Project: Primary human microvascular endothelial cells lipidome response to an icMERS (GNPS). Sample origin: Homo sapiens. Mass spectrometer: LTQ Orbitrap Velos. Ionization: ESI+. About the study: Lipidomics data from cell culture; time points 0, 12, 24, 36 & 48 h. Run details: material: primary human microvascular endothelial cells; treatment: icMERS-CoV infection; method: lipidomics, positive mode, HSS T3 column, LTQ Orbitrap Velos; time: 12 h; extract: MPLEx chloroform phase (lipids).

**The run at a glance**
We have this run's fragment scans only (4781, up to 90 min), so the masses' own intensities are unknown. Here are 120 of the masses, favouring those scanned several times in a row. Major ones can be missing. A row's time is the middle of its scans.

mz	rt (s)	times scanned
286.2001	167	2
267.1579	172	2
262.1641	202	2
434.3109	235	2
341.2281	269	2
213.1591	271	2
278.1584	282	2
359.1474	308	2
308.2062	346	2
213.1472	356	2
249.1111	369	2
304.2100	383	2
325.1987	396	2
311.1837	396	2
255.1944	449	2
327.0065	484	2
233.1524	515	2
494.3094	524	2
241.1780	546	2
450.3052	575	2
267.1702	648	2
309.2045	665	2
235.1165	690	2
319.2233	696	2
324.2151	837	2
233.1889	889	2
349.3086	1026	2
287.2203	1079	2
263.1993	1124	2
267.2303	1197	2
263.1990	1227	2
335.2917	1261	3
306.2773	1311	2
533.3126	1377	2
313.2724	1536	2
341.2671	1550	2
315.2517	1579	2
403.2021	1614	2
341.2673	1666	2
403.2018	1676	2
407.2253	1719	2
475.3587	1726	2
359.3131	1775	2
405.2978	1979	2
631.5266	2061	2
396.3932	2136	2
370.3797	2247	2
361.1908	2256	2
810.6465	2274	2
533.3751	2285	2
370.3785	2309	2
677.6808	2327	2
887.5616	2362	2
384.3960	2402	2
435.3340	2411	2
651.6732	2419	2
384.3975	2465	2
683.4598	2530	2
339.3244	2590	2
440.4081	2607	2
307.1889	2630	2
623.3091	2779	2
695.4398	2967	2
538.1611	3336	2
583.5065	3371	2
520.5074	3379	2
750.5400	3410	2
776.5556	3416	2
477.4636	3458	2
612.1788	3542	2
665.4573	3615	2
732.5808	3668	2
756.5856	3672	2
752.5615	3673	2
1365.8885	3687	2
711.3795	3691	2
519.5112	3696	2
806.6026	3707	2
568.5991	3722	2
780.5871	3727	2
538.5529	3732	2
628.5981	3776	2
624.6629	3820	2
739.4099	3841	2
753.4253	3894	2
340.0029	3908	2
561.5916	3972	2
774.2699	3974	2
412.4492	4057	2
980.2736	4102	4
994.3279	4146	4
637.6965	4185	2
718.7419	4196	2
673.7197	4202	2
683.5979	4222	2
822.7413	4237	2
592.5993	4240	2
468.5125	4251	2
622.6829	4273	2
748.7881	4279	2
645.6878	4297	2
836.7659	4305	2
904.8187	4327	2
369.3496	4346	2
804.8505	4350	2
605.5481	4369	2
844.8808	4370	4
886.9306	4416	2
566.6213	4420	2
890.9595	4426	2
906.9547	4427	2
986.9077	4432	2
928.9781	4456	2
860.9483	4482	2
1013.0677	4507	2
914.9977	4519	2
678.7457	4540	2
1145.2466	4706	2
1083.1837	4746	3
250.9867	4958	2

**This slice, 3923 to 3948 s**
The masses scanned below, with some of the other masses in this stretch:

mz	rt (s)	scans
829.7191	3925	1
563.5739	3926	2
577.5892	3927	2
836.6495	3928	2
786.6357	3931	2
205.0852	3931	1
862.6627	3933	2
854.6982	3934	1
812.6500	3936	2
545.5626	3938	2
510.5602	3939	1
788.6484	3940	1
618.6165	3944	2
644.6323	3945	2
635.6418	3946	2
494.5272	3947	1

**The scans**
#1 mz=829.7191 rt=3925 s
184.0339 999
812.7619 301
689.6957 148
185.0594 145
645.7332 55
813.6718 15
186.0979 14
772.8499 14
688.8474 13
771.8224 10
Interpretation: Ion formula probably C48H97N2O8+. A better scan would help confirm this.

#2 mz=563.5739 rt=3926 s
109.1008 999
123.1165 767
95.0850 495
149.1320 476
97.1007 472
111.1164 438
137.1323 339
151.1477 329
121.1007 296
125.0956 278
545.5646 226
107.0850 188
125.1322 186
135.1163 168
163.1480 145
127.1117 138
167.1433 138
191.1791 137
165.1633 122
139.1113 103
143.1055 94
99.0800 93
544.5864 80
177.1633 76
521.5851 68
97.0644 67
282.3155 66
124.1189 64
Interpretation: C38H75O2+; most likely C38H74O2 as [M+H]+. No structure assigned. Confidence 0.94.
Peak assignments: 95.0850: C7H11+; 97.0644: C6H9O+; 97.1007: C7H13+; 99.0800: C6H11O+; 107.0850: C8H11+; 109.1008: C8H13+; 111.1164: C8H15+; 121.1007: C9H13+; 123.1165: C9H15+; 125.0956: C8H13O+; 125.1322: C9H17+; 127.1117: C8H15O+; 135.1163: C10H15+; 137.1323: C10H17+; 139.1113: C9H15O+; 143.1055: C8H15O2+; 149.1320: C11H17+; 151.1477: C11H19+; 163.1480: C12H19+; 165.1633: C12H21+; 167.1433: C11H19O+; 177.1633: C13H21+; 191.1791: C14H23+; 545.5646: C38H73O+ (H2O lost)

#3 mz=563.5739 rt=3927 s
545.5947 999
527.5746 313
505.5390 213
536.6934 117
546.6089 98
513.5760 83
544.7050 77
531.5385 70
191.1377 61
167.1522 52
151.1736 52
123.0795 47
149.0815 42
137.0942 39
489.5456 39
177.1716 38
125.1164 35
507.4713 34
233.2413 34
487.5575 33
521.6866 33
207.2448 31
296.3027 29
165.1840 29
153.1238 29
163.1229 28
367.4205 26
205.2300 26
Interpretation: Composition C38H75O2+; not identified further. A better scan would help confirm this.

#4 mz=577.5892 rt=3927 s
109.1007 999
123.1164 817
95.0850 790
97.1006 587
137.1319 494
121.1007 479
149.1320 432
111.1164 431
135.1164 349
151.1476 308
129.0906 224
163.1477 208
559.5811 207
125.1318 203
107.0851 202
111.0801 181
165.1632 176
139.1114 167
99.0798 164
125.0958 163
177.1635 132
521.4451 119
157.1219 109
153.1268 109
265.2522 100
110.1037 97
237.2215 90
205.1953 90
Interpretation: C39H77O2+; most likely C39H76O2 as [M+H]+. No structure assigned. Confidence 0.80.
Peak assignments: 95.0850: C7H11+; 97.1006: C7H13+; 99.0798: C6H11O+; 107.0851: C8H11+; 109.1007: C8H13+; 111.0801: C7H11O+; 111.1164: C8H15+; 121.1007: C9H13+; 123.1164: C9H15+; 125.0958: C8H13O+; 125.1318: C9H17+; 129.0906: C7H13O2+; 135.1164: C10H15+; 137.1319: C10H17+; 139.1114: C9H15O+; 149.1320: C11H17+; 151.1476: C11H19+; 153.1268: C10H17O+; 157.1219: C9H17O2+; 163.1477: C12H19+; 165.1632: C12H21+; 177.1635: C13H21+; 205.1953: C15H25+; 237.2215: C16H29O+; 265.2522: C18H33O+; 559.5811: C39H75O+ (H2O lost)

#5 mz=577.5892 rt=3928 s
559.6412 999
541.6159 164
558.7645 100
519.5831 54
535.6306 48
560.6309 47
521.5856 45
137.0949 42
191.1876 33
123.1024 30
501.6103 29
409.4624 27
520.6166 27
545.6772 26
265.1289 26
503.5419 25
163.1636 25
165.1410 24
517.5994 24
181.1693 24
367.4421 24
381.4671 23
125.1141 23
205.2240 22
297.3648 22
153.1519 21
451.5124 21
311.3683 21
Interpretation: Ion formula probably C39H77O2+. A better scan would help confirm this.

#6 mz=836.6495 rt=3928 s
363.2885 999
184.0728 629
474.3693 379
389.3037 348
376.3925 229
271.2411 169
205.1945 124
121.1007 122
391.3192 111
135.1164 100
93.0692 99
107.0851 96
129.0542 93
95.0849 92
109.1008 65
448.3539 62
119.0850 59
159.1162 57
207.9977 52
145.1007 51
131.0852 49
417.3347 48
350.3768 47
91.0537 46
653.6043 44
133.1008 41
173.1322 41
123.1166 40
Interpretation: Ion formula probably C49H91NO7P+. Confidence 0.78.
Peak assignments: 91.0537: C7H7+; 93.0692: C7H9+; 95.0849: C7H11+; 107.0851: C8H11+; 109.1008: C8H13+; 119.0850: C9H11+; 121.1007: C9H13+; 123.1166: C9H15+; 129.0542: C6H9O3+; 131.0852: C10H11+; 133.1008: C10H13+; 135.1164: C10H15+; 145.1007: C11H13+; 159.1162: C12H15+; 173.1322: C13H17+; 184.0728: C5H15NO4P+; 205.1945: C15H25+; 271.2411: C20H31+; 350.3768: C24H48N+; 363.2885: C23H39O3+; 376.3925: C26H50N+; 389.3037: C25H41O3+; 391.3192: C25H43O3+; 417.3347: C27H45O3+; 474.3693: C26H53NO4P+

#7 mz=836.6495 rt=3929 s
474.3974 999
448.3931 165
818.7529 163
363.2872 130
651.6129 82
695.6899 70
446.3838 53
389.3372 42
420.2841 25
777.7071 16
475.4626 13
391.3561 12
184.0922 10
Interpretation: Ion formula probably C49H91NO7P+. A better scan would help confirm this. Confidence 0.77.
Peak assignments: 363.2872: C23H39O3+; 448.3931: C32H50N+

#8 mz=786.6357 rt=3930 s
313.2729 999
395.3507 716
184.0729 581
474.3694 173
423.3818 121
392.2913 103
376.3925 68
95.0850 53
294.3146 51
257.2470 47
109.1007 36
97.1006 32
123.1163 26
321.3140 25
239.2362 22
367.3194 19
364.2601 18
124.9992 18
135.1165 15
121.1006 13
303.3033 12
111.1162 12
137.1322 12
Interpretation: Composition C45H89NO7P+; not identified further. Confidence 1.00. Likely class: Glycerophospholipids.
Peak assignments: 95.0850: C7H11+; 184.0729: C5H15NO4P+; 257.2470: C16H33O2+; 294.3146: C20H40N+; 313.2729: C19H37O3+; 376.3925: C26H50N+; 392.2913: C20H43NO4P+; 395.3507: C25H47O3+; 423.3818: C27H51O3+; 474.3694: C26H53NO4P+

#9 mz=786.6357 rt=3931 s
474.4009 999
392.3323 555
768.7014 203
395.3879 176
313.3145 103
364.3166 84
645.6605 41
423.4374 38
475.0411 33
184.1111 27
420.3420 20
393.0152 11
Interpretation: Composition C45H89NO7P+; not identified further. A better scan would help confirm this.

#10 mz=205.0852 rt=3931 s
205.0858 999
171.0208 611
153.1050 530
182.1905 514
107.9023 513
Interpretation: Ion formula probably C12H13O3+.

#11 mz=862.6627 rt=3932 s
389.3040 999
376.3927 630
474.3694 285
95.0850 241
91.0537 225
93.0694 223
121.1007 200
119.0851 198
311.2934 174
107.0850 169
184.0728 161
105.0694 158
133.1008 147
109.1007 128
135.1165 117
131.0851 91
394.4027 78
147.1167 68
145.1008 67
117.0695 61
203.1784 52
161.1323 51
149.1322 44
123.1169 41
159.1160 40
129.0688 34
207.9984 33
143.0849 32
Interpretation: Composition C51H93NO7P+; not identified further. Confidence 0.95. Likely class: Glycerophospholipids.
Peak assignments: 91.0537: C7H7+; 93.0694: C7H9+; 95.0850: C7H11+; 105.0694: C8H9+; 107.0850: C8H11+; 109.1007: C8H13+; 117.0695: C9H9+; 119.0851: C9H11+; 121.1007: C9H13+; 123.1169: C9H15+; 131.0851: C10H11+; 133.1008: C10H13+; 135.1165: C10H15+; 145.1008: C11H13+; 147.1167: C11H15+; 149.1322: C11H17+; 161.1323: C12H17+; 184.0728: C5H15NO4P+; 203.1784: C15H23+; 311.2934: C20H39O2+; 376.3927: C26H50N+; 389.3040: C25H41O3+; 394.4027: C26H52NO+

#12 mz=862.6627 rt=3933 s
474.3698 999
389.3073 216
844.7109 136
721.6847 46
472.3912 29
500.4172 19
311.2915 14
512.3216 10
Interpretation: Composition C51H93NO7P+; not identified further. Confidence 0.93. Likely class: Glycerophospholipids. A better scan would help confirm this.
Peak assignments: 389.3073: C28H39N+•; 721.6847: C50H89O2+

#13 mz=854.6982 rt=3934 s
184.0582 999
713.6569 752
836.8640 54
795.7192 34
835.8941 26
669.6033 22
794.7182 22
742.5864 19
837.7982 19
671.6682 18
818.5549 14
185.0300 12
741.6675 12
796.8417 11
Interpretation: Ion formula probably C50H97NO7P+. A better scan would help confirm this.

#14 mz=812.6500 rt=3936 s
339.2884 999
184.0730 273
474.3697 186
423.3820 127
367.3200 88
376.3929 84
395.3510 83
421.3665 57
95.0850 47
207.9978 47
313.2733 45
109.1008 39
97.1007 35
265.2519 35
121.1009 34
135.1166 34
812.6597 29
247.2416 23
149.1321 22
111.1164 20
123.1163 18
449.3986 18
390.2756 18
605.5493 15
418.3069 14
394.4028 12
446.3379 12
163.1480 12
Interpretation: C47H91NO7P+; most likely C47H90NO7P as [M+H]+. No structure assigned. Confidence 0.99. Likely class: Glycerophospholipids.
Peak assignments: 95.0850: C7H11+; 184.0730: C5H15NO4P+; 313.2733: C19H37O3+; 339.2884: C21H39O3+; 367.3200: C23H43O3+; 376.3929: C26H50N+; 395.3510: C25H47O3+; 421.3665: C27H49O3+; 423.3820: C27H51O3+; 474.3697: C26H53NO4P+; 812.6597: C47H91NO7P+ (precursor)

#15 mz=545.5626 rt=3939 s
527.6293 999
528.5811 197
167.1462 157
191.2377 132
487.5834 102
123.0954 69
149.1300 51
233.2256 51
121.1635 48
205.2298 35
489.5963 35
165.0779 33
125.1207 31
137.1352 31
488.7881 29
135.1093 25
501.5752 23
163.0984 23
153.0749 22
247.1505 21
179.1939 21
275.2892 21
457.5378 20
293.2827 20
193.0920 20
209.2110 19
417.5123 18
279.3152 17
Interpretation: Ion formula probably C38H73O+. This ion alone may not settle the call. Much of the strong signal is not assigned to this ion.

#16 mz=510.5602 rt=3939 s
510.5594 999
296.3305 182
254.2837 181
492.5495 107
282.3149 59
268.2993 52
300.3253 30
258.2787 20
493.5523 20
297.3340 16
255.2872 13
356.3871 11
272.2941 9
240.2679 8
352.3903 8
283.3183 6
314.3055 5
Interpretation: C34H72NO+; most likely C34H71NO as [M+H]+. No structure assigned. Confidence 0.95. Likely class: Organonitrogen compounds.
Peak assignments: 240.2679: C16H34N+; 254.2837: C17H36N+; 258.2787: C16H36NO+; 268.2993: C18H38N+; 272.2941: C17H38NO+; 282.3149: C19H40N+; 296.3305: C20H42N+; 300.3253: C19H42NO+; 356.3871: C23H50NO+; 492.5495: C34H70N+ (H2O lost); 510.5594: C34H72NO+ (precursor)

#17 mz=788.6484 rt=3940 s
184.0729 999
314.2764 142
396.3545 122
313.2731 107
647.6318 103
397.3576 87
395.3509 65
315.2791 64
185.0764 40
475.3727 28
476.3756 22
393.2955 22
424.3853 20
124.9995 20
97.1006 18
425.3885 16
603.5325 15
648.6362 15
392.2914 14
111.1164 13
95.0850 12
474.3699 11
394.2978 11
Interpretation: Composition C45H91NO7P+; not identified further. Confidence 0.97. Likely class: Glycerophospholipids.
Peak assignments: 184.0729: C5H15NO4P+; 313.2731: C19H37O3+; 395.3509: C25H47O3+; 647.6318: C43H83O3+

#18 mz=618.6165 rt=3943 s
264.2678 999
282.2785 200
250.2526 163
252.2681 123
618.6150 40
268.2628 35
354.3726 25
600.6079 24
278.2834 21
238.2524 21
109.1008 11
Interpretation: Cer 18:1;O2/23:0, C41H81NO3, [M+H-H2O]+; ceramide by its class-specific fragments. Double-bond positions are not determined.
Peak assignments: 250.2526: C17H32N+; 252.2681: C17H34N+; 264.2678: C18H34N+; 282.2785: C18H36NO+; 618.6150: C41H80NO2+ (precursor)

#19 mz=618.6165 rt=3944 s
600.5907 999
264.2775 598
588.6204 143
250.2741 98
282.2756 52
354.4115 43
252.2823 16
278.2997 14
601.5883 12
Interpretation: Composition C41H80NO2+; not identified further. A better scan would help confirm this. Much of the strong signal is not assigned to this ion.

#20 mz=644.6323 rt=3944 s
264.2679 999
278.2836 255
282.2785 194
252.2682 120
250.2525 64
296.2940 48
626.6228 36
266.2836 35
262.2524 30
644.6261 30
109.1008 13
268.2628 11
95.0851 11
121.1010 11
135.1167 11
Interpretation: The fragments point to ceramide: Cer 18:1;O2/25:1, C43H83NO3, [M+H-H2O]+.
Peak assignments: 250.2525: C17H32N+; 252.2682: C17H34N+; 264.2679: C18H34N+; 278.2836: C19H36N+; 282.2785: C18H36NO+; 296.2940: C19H38NO+; 644.6261: C43H82NO2+ (precursor)

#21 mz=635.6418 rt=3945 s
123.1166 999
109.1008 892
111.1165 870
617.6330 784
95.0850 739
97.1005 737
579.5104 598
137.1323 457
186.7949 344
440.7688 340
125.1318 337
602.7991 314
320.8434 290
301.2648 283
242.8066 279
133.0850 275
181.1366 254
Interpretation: Composition C41H83N2O2+; not identified further. This ion alone may not settle the call. Confidence 0.97.
Peak assignments: 95.0850: C7H11+; 97.1005: C7H13+; 109.1008: C8H13+; 111.1165: C8H15+; 123.1166: C9H15+; 125.1318: C9H17+; 137.1323: C10H17+; 617.6330: C41H81N2O+ (H2O lost)

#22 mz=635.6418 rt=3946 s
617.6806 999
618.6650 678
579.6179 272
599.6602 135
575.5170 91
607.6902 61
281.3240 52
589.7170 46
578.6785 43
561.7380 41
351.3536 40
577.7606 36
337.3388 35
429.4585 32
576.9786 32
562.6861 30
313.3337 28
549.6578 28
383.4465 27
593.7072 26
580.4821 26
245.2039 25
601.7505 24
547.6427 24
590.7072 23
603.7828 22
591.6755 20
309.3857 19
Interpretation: Reads as inorganic or metal-containing ion. Confidence 0.65.

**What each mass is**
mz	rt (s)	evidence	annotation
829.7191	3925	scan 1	tentatively C48H97N2O8+
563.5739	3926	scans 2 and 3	probably C38H74O2 [M+H]+
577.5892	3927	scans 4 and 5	probably C39H76O2 [M+H]+
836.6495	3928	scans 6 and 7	tentatively C49H91NO7P+
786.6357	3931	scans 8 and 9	C45H89NO7P+
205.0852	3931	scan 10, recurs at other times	tentatively C12H13O3+ (perhaps background, or a peak's tail)
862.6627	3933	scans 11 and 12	C51H93NO7P+
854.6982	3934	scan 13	tentatively C50H97NO7P+
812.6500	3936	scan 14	probably C47H90NO7P [M+H]+
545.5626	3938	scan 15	tentatively C38H73O+ (the spectrum may be mixed)
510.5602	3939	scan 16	probably C34H71NO [M+H]+
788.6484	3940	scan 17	C45H91NO7P+
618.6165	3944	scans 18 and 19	Cer 18:1;O2/23:0, C41H81NO3 [M+H-H2O]+
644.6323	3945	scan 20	Cer 18:1;O2/25:1, C43H83NO3 [M+H-H2O]+
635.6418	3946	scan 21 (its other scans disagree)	probably C41H83N2O2+
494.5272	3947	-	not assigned